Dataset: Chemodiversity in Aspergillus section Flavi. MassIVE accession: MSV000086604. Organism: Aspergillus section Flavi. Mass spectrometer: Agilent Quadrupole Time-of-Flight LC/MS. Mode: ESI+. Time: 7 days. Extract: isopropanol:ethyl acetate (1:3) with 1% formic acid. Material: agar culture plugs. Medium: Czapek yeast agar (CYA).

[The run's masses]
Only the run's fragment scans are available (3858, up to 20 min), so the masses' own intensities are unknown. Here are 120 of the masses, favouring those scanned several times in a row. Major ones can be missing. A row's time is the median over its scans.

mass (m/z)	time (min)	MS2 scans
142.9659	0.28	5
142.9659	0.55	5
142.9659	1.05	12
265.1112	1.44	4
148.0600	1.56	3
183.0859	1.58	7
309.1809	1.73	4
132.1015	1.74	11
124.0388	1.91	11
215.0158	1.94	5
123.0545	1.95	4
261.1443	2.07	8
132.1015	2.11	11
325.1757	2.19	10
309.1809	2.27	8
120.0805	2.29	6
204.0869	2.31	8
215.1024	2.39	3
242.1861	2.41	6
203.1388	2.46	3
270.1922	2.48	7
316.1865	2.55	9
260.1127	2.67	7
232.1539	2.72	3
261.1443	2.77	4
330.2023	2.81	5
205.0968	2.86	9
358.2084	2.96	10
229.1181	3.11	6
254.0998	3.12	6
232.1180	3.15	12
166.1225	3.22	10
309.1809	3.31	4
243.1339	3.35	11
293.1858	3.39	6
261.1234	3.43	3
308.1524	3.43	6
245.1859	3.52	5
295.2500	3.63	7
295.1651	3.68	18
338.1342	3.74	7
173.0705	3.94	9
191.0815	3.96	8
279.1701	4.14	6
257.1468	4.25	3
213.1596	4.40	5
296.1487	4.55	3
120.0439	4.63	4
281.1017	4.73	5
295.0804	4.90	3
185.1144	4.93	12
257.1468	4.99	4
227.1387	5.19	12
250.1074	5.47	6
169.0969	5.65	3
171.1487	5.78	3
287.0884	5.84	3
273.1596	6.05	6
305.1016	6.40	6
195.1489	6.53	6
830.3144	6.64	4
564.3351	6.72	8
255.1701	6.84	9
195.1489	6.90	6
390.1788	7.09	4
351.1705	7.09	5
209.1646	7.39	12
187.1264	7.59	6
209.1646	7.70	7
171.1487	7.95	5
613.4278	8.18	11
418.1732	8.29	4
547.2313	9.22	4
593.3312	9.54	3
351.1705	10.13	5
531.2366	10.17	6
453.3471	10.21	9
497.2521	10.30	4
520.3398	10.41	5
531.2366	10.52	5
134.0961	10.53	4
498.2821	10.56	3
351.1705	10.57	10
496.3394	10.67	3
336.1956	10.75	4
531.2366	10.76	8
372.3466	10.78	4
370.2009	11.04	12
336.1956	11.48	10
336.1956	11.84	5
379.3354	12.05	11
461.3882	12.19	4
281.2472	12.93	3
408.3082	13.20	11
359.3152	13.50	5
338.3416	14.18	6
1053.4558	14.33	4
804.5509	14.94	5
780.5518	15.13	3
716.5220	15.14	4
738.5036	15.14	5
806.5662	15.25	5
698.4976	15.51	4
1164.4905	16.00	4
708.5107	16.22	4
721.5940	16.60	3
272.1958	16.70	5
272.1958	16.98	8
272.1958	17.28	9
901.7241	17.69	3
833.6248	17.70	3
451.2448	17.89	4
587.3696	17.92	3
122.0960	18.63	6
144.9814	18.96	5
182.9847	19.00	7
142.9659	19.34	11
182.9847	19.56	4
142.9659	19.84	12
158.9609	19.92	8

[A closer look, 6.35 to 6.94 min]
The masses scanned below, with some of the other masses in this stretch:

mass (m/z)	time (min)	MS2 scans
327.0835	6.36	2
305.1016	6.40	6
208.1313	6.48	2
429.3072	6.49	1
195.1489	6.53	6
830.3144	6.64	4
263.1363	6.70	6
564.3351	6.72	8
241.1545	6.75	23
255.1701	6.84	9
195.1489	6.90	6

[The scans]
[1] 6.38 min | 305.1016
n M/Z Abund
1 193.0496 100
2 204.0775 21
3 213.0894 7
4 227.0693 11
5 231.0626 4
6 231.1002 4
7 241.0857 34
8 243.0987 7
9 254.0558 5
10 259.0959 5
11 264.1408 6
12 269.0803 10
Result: Likely formula C16H16O6 ([M+H]+, ion C16H17O6+). (p = 0.93).
Fragment ions:
  m/z 193.0496 C10H9O4+
  m/z 204.0775 C12H12O3+•
  m/z 213.0894 C14H13O2+ (C2H4O4 lost)
  m/z 227.0693 C14H11O3+ (C2H6O3 lost)
  m/z 231.1002 C14H15O3+ (C2H2O3 lost)
  m/z 241.0857 C15H13O3+ (CH2O2 + H2O lost)
  m/z 259.0959 C15H15O4+ (CH2O2 lost)
  m/z 269.0803 C16H13O4+ (2 H2O lost)

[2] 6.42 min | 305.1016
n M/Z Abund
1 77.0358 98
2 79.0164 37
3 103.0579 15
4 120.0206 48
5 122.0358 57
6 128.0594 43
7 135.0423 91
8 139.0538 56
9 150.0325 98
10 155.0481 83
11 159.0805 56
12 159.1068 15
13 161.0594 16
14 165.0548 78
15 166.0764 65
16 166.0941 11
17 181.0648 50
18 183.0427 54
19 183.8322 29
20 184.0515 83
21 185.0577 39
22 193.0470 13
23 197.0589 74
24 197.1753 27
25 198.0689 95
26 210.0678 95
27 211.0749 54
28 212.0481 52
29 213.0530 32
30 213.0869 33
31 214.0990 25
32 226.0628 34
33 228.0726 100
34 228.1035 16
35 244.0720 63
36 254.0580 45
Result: The ion is C16H17O6+. This scan alone may not settle the call. (p = 0.97).
Fragment ions:
  m/z 120.0206 C7H4O2+•
  m/z 122.0358 C7H6O2+•
  m/z 139.0538 C11H7+
  m/z 155.0481 C11H7O+
  m/z 159.0805 C11H11O+
  m/z 161.0594 C10H9O2+
  m/z 165.0548 C9H9O3+
  m/z 166.0764 C13H10+•
  m/z 181.0648 C13H9O+
  m/z 183.0427 C12H7O2+
  m/z 184.0515 C12H8O2+•
  m/z 197.0589 C13H9O2+
  m/z 210.0678 C14H10O2+•
  m/z 211.0749 C14H11O2+ (C2H6O4 lost)
  m/z 213.0530 C13H9O3+ (C3H8O3 lost)
  m/z 214.0990 C14H14O2+•
  m/z 226.0628 C14H10O3+•
  m/z 244.0720 C14H12O4+•
  m/z 254.0580 C15H10O4+•

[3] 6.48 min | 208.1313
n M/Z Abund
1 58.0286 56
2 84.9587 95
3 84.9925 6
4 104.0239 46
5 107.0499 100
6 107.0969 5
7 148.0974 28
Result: Small ions: 148.0974 C6H14NO3+, 58.0286 C2H4NO+.

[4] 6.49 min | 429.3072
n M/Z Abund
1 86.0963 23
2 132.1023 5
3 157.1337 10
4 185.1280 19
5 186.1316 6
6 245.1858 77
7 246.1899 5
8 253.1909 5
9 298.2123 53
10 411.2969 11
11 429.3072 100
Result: Neutral losses: H2O to 411.2969. Small ions: 157.1337 C8H17N2O+, 132.1023 C6H14NO2+, 86.0963 C5H12N+. Ranked ion formulas (unconfirmed): C21H41N4O5+, score 0.42.

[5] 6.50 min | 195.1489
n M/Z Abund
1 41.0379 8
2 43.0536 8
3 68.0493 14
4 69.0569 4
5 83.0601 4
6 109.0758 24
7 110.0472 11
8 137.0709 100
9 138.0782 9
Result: The ion is C11H19N2O+. (p = 1.00).
Fragment ions:
  m/z 41.0379 C3H5+
  m/z 43.0536 C3H7+
  m/z 68.0493 C4H6N+
  m/z 83.0601 C4H7N2+
  m/z 109.0758 C6H9N2+ (C5H10O lost)
  m/z 110.0472 C5H6N2O+•
  m/z 137.0709 C7H9N2O+ (C4H10 lost)

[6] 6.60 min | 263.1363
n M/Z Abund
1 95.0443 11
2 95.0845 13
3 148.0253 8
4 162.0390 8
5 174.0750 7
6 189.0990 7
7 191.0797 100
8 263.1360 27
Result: Ion formula probably C12H20N2NaO3+. (p = 0.59).
Ranked candidates for C12H20N2O3 [M+Na]+:
  CCC(C)(O)c1cnc(CC(C)C)c(=O)n1O, p=10%
  none of these, p=90%
Fragment ions:
  m/z 95.0845 C7H11+
  m/z 189.0990 C9H14N2NaO+ (C3H6O2 lost)
  m/z 263.1360 precursor

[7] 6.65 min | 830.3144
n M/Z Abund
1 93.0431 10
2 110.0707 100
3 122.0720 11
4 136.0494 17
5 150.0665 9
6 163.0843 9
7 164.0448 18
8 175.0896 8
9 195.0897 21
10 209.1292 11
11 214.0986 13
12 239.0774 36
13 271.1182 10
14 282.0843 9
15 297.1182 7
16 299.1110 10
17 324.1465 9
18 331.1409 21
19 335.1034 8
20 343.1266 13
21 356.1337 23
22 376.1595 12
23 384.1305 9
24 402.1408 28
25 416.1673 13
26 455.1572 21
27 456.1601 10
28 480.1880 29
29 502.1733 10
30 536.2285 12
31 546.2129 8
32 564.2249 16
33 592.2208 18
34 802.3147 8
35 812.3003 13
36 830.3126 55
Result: Neutral losses: H2O to 812.3003. Small ions: 110.0707 C5H8N3+.

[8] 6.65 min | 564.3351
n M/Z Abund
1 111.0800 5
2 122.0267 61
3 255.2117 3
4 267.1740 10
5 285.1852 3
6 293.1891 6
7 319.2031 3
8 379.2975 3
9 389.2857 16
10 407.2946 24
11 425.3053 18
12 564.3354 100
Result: Ranked ion formulas (unconfirmed): C31H50NO6S+, score 0.22.

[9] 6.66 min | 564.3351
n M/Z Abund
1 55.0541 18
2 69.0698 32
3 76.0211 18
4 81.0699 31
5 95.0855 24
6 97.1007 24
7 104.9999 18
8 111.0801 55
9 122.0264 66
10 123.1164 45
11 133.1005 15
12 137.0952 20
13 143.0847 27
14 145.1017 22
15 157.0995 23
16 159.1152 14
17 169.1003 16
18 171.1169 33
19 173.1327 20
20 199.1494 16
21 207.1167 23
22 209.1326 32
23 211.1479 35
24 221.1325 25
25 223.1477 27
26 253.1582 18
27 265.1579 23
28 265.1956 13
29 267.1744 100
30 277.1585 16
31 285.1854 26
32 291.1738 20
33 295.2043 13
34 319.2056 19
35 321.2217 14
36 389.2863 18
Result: Small ions: 173.1327 C13H17+, 171.1169 C13H15+, 169.1003 C13H13+, 145.1017 C11H13+, 143.0847 C11H11+, 133.1005 C10H13+, 123.1164 C9H15+, 97.1007 C7H13+, 95.0855 C7H11+, 81.0699 C6H9+, 69.0698 C5H9+, 55.0541 C4H7+. Ranked ion formulas (unconfirmed): C31H50NO6S+, score 0.45.

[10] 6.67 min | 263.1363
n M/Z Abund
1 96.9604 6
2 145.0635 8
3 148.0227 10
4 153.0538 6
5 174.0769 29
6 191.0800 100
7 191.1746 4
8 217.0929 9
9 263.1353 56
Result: Ion formula probably C12H20N2NaO3+.

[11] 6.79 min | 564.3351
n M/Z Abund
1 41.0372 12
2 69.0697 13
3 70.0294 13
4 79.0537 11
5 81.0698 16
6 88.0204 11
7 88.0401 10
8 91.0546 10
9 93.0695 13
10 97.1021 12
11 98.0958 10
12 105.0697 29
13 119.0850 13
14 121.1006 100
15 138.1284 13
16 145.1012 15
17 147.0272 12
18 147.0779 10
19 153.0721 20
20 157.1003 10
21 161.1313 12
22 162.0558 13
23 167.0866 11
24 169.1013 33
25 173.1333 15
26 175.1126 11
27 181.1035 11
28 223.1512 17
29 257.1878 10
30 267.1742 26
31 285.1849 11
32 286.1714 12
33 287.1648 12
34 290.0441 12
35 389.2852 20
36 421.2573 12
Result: Small ions: 169.1013 C13H13+, 161.1313 C12H17+, 157.1003 C12H13+, 145.1012 C11H13+, 138.1284 C9H16N+, 121.1006 C9H13+, 119.0850 C9H11+, 105.0697 C8H9+, 98.0958 C6H12N+, 93.0695 C7H9+, 91.0546 C7H7+, 88.0401 C3H6NO2+, 81.0698 C6H9+, 79.0537 C6H7+, 70.0294 C3H4NO+, 69.0697 C5H9+.

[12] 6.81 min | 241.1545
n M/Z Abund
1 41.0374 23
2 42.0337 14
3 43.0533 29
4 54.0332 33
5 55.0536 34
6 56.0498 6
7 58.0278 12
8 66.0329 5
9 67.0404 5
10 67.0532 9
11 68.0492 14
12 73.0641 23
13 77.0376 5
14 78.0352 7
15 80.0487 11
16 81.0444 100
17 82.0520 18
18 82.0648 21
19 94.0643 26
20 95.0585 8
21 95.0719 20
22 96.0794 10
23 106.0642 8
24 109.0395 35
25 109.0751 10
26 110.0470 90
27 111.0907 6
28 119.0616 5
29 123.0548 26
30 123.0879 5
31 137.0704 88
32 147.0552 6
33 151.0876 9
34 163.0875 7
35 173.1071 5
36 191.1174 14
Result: Likely formula C12H20N2O3 ([M+H]+, ion C12H21N2O3+). (p = 0.93). Class: Diazines.
Ranked candidates for C12H20N2O3 [M+H]+:
  CCC(C)(O)c1cnc(CC(C)C)c(=O)n1O, p=23%
  Neohydroxyaspergillic Acid, CC(C)Cc1ncc(C(O)C(C)C)n(O)c1=O, p=19%
  none of these, p=58%
Fragment ions:
  m/z 42.0337 C2H4N+
  m/z 43.0533 C3H7+
  m/z 54.0332 C3H4N+
  m/z 55.0536 C4H7+
  m/z 56.0498 C3H6N+
  m/z 58.0278 C2H4NO+
  m/z 66.0329 C4H4N+
  m/z 67.0532 C5H7+
  m/z 68.0492 C4H6N+
  m/z 73.0641 C4H9O+
  m/z 77.0376 C6H5+
  m/z 80.0487 C5H6N+
  m/z 81.0444 C4H5N2+
  m/z 82.0648 C5H8N+
  m/z 94.0643 C6H8N+
  m/z 106.0642 C7H8N+
  m/z 109.0395 C5H5N2O+
  m/z 109.0751 C6H9N2+
  m/z 110.0470 C5H6N2O+•
  m/z 111.0907 C6H11N2+
  m/z 123.0548 C6H7N2O+
  m/z 137.0704 C7H9N2O+
  m/z 173.1071 C11H13N2+
  m/z 191.1174 C11H15N2O+

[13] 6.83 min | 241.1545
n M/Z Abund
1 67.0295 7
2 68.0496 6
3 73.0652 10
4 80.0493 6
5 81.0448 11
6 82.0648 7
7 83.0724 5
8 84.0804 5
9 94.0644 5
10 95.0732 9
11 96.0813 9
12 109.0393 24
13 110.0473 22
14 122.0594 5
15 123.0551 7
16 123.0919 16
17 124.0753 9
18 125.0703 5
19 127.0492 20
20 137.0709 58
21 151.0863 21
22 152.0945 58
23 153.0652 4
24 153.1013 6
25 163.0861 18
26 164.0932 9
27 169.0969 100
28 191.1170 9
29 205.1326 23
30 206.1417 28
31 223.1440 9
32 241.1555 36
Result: Likely formula C12H20N2O3 ([M+H]+, ion C12H21N2O3+). (p = 0.97). Class: Diazines.
Ranked candidates for C12H20N2O3 [M+H]+:
  Neohydroxyaspergillic Acid, CC(C)Cc1ncc(C(O)C(C)C)n(O)c1=O, p=19%
  CCC(C)(O)c1cnc(CC(C)C)c(=O)n1O, p=16%
  none of these, p=65%
Fragment ions:
  m/z 67.0295 C3H3N2+
  m/z 68.0496 C4H6N+
  m/z 73.0652 C4H9O+
  m/z 80.0493 C5H6N+
  m/z 81.0448 C4H5N2+
  m/z 82.0648 C5H8N+
  m/z 84.0804 C5H10N+
  m/z 94.0644 C6H8N+
  m/z 96.0813 C6H10N+
  m/z 109.0393 C5H5N2O+
  m/z 110.0473 C5H6N2O+•
  m/z 122.0594 C7H8NO+
  m/z 123.0551 C6H7N2O+
  m/z 123.0919 C7H11N2+
  m/z 124.0753 C7H10NO+
  m/z 125.0703 C6H9N2O+
  m/z 127.0492 C5H7N2O2+
  m/z 137.0709 C7H9N2O+
  m/z 151.0863 C8H11N2O+ (C4H10O2 lost)
  m/z 152.0945 C8H12N2O+•
  m/z 153.0652 C7H9N2O2+ (C5H12O lost)
  m/z 153.1013 C8H13N2O+ (C4H8O2 lost)
  m/z 163.0861 C9H11N2O+
  m/z 169.0969 C8H13N2O2+ (C4H8O lost)
  m/z 191.1170 C11H15N2O+
  m/z 205.1326 C12H17N2O+ (2 H2O lost)
  m/z 206.1417 C12H18N2O+•
  m/z 223.1440 C12H19N2O2+ (H2O lost)
  m/z 241.1555 precursor

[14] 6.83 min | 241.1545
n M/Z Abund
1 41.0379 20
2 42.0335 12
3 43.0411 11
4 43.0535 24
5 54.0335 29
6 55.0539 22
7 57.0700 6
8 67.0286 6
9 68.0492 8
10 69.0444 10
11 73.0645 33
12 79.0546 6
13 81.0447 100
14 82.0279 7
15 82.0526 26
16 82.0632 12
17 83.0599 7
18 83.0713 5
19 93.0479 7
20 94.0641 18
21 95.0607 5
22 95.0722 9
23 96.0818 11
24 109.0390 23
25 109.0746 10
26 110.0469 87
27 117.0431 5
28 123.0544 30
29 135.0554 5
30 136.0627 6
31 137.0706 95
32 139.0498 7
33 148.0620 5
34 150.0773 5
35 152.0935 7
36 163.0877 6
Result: Likely formula C12H20N2O3 ([M+H]+, ion C12H21N2O3+). (p = 0.93). Class: Diazines.
Ranked candidates for C12H20N2O3 [M+H]+:
  CCC(C)(O)c1cnc(CC(C)C)c(=O)n1O, p=23%
  Neohydroxyaspergillic Acid, CC(C)Cc1ncc(C(O)C(C)C)n(O)c1=O, p=19%
  none of these, p=58%
Fragment ions:
  m/z 41.0379 C3H5+
  m/z 42.0335 C2H4N+
  m/z 43.0535 C3H7+
  m/z 54.0335 C3H4N+
  m/z 55.0539 C4H7+
  m/z 57.0700 C4H9+
  m/z 67.0286 C3H3N2+
  m/z 68.0492 C4H6N+
  m/z 69.0444 C3H5N2+
  m/z 73.0645 C4H9O+
  m/z 79.0546 C6H7+
  m/z 81.0447 C4H5N2+
  m/z 82.0279 C4H4NO+
  m/z 83.0599 C4H7N2+
  m/z 94.0641 C6H8N+
  m/z 95.0607 C5H7N2+
  m/z 109.0390 C5H5N2O+
  m/z 110.0469 C5H6N2O+•
  m/z 123.0544 C6H7N2O+
  m/z 137.0706 C7H9N2O+
  m/z 139.0498 C6H7N2O2+

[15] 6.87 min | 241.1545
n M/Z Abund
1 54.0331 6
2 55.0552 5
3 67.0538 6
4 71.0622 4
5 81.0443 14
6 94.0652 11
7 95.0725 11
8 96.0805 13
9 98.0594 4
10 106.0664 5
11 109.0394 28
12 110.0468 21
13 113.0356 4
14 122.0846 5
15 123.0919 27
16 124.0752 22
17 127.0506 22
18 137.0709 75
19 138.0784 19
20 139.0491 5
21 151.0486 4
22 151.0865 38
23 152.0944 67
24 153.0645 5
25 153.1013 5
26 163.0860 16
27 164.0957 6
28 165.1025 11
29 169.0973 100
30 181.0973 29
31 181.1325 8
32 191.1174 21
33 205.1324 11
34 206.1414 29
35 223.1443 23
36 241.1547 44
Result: Likely formula C12H20N2O3 ([M+H]+, ion C12H21N2O3+). (p = 0.97). Class: Diazines.
Ranked candidates for C12H20N2O3 [M+H]+:
  Neohydroxyaspergillic Acid, CC(C)Cc1ncc(C(O)C(C)C)n(O)c1=O, p=19%
  CCC(C)(O)c1cnc(CC(C)C)c(=O)n1O, p=16%
  none of these, p=65%
Fragment ions:
  m/z 54.0331 C3H4N+
  m/z 67.0538 C5H7+
  m/z 81.0443 C4H5N2+
  m/z 94.0652 C6H8N+
  m/z 96.0805 C6H10N+
  m/z 98.0594 C5H8NO+
  m/z 109.0394 C5H5N2O+
  m/z 110.0468 C5H6N2O+•
  m/z 123.0919 C7H11N2+
  m/z 124.0752 C7H10NO+
  m/z 127.0506 C5H7N2O2+
  m/z 137.0709 C7H9N2O+
  m/z 138.0784 C7H10N2O+•
  m/z 139.0491 C6H7N2O2+
  m/z 151.0865 C8H11N2O+ (C4H10O2 lost)
  m/z 152.0944 C8H12N2O+•
  m/z 153.0645 C7H9N2O2+ (C5H12O lost)
  m/z 153.1013 C8H13N2O+ (C4H8O2 lost)
  m/z 163.0860 C9H11N2O+
  m/z 165.1025 C9H13N2O+ (C3H8O2 lost)
  m/z 169.0973 C8H13N2O2+ (C4H8O lost)
  m/z 181.0973 C9H13N2O2+ (C3H8O lost)
  m/z 181.1325 C10H17N2O+ (C2H4O2 lost)
  m/z 191.1174 C11H15N2O+
  m/z 205.1324 C12H17N2O+ (2 H2O lost)
  m/z 206.1414 C12H18N2O+•
  m/z 223.1443 C12H19N2O2+ (H2O lost)
  m/z 241.1547 precursor

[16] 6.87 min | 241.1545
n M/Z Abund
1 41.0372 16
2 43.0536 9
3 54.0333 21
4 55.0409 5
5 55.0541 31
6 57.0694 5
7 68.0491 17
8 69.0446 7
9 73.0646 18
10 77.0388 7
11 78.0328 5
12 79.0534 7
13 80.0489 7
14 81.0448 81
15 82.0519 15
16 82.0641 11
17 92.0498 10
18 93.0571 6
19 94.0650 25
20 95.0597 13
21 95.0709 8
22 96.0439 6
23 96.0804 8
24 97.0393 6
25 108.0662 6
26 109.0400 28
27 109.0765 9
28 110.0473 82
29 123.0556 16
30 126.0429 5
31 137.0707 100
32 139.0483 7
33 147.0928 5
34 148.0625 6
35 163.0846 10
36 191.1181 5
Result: Likely formula C12H20N2O3 ([M+H]+, ion C12H21N2O3+). (p = 0.93). Class: Diazines.
Ranked candidates for C12H20N2O3 [M+H]+:
  CCC(C)(O)c1cnc(CC(C)C)c(=O)n1O, p=23%
  Neohydroxyaspergillic Acid, CC(C)Cc1ncc(C(O)C(C)C)n(O)c1=O, p=19%
  none of these, p=58%
Fragment ions:
  m/z 43.0536 C3H7+
  m/z 54.0333 C3H4N+
  m/z 55.0541 C4H7+
  m/z 57.0694 C4H9+
  m/z 68.0491 C4H6N+
  m/z 69.0446 C3H5N2+
  m/z 73.0646 C4H9O+
  m/z 77.0388 C6H5+
  m/z 78.0328 C5H4N+
  m/z 79.0534 C6H7+
  m/z 80.0489 C5H6N+
  m/z 81.0448 C4H5N2+
  m/z 82.0641 C5H8N+
  m/z 92.0498 C6H6N+
  m/z 94.0650 C6H8N+
  m/z 95.0597 C5H7N2+
  m/z 96.0439 C5H6NO+
  m/z 96.0804 C6H10N+
  m/z 97.0393 C4H5N2O+
  m/z 108.0662 C3H10NO3+
  m/z 109.0400 C5H5N2O+
  m/z 109.0765 C6H9N2+
  m/z 110.0473 C5H6N2O+•
  m/z 123.0556 C6H7N2O+
  m/z 137.0707 C7H9N2O+
  m/z 191.1181 C11H15N2O+

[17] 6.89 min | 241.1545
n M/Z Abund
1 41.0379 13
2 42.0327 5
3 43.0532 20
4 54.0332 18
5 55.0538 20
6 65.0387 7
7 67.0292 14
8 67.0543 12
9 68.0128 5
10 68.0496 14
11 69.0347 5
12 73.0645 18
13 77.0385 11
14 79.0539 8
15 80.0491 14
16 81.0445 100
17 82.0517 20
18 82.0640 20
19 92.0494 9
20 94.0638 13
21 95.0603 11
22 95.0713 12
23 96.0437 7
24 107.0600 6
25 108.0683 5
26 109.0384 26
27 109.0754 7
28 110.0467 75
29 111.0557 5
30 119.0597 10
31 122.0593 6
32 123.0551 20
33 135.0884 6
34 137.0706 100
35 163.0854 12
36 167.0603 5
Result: Likely formula C12H20N2O3 ([M+H]+, ion C12H21N2O3+). (p = 0.93). Class: Diazines.
Ranked candidates for C12H20N2O3 [M+H]+:
  CCC(C)(O)c1cnc(CC(C)C)c(=O)n1O, p=23%
  Neohydroxyaspergillic Acid, CC(C)Cc1ncc(C(O)C(C)C)n(O)c1=O, p=19%
  none of these, p=58%
Fragment ions:
  m/z 41.0379 C3H5+
  m/z 42.0327 C2H4N+
  m/z 43.0532 C3H7+
  m/z 54.0332 C3H4N+
  m/z 55.0538 C4H7+
  m/z 65.0387 C5H5+
  m/z 67.0292 C3H3N2+
  m/z 67.0543 C5H7+
  m/z 68.0128 C3H2NO+
  m/z 68.0496 C4H6N+
  m/z 73.0645 C4H9O+
  m/z 77.0385 C6H5+
  m/z 79.0539 C6H7+
  m/z 80.0491 C5H6N+
  m/z 81.0445 C4H5N2+
  m/z 82.0640 C5H8N+
  m/z 92.0494 C6H6N+
  m/z 94.0638 C6H8N+
  m/z 95.0603 C5H7N2+
  m/z 96.0437 C5H6NO+
  m/z 107.0600 C6H7N2+
  m/z 109.0384 C5H5N2O+
  m/z 109.0754 C6H9N2+
  m/z 110.0467 C5H6N2O+•
  m/z 111.0557 C5H7N2O+
  m/z 119.0597 C7H7N2+
  m/z 122.0593 C7H8NO+
  m/z 123.0551 C6H7N2O+
  m/z 137.0706 C7H9N2O+
  m/z 163.0854 C9H11N2O+

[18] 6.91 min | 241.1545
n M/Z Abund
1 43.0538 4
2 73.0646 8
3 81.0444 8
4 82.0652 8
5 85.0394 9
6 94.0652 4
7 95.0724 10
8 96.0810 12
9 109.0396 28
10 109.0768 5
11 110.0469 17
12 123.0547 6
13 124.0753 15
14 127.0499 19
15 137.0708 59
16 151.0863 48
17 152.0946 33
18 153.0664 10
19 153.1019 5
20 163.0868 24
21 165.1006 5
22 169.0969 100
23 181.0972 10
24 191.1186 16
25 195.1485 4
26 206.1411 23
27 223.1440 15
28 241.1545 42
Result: Likely formula C12H20N2O3 ([M+H]+, ion C12H21N2O3+). (p = 0.97). Class: Diazines.
Ranked candidates for C12H20N2O3 [M+H]+:
  Neohydroxyaspergillic Acid, CC(C)Cc1ncc(C(O)C(C)C)n(O)c1=O, p=19%
  CCC(C)(O)c1cnc(CC(C)C)c(=O)n1O, p=16%
  none of these, p=65%
Fragment ions:
  m/z 43.0538 C3H7+
  m/z 73.0646 C4H9O+
  m/z 81.0444 C4H5N2+
  m/z 82.0652 C5H8N+
  m/z 85.0394 C3H5N2O+
  m/z 94.0652 C6H8N+
  m/z 96.0810 C6H10N+
  m/z 109.0396 C5H5N2O+
  m/z 109.0768 C6H9N2+
  m/z 110.0469 C5H6N2O+•
  m/z 123.0547 C6H7N2O+
  m/z 124.0753 C7H10NO+
  m/z 127.0499 C5H7N2O2+
  m/z 137.0708 C7H9N2O+
  m/z 151.0863 C8H11N2O+ (C4H10O2 lost)
  m/z 152.0946 C8H12N2O+•
  m/z 153.0664 C7H9N2O2+ (C5H12O lost)
  m/z 153.1019 C8H13N2O+ (C4H8O2 lost)
  m/z 163.0868 C9H11N2O+
  m/z 169.0969 C8H13N2O2+ (C4H8O lost)
  m/z 181.0972 C9H13N2O2+ (C3H8O lost)
  m/z 191.1186 C11H15N2O+
  m/z 195.1485 C11H19N2O+ (CH2O2 lost)
  m/z 206.1411 C12H18N2O+•
  m/z 223.1440 C12H19N2O2+ (H2O lost)
  m/z 241.1545 precursor

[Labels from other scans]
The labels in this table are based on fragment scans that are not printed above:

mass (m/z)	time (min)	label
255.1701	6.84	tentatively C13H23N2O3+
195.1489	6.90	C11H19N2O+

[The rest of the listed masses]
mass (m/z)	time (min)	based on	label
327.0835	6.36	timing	probably [M+Na]+ of the molecule that gives 305.1016 (C16H16O6)
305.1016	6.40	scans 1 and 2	probably C16H16O6 [M+H]+
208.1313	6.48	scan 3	no label
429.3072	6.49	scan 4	no label
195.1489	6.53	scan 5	C11H19N2O+
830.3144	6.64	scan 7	no label
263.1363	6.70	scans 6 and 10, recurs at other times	tentatively C12H20N2NaO3+ (perhaps background, or a peak's tail)
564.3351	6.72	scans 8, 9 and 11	no label
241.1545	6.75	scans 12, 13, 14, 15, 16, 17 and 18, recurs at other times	probably C12H20N2O3 [M+H]+ (perhaps background, or a peak's tail)

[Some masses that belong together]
- At 6.40 min, 2 masses probably come from one molecule, C16H16O6: 305.1016 [M+H]+ and 327.0835 [M+Na]+.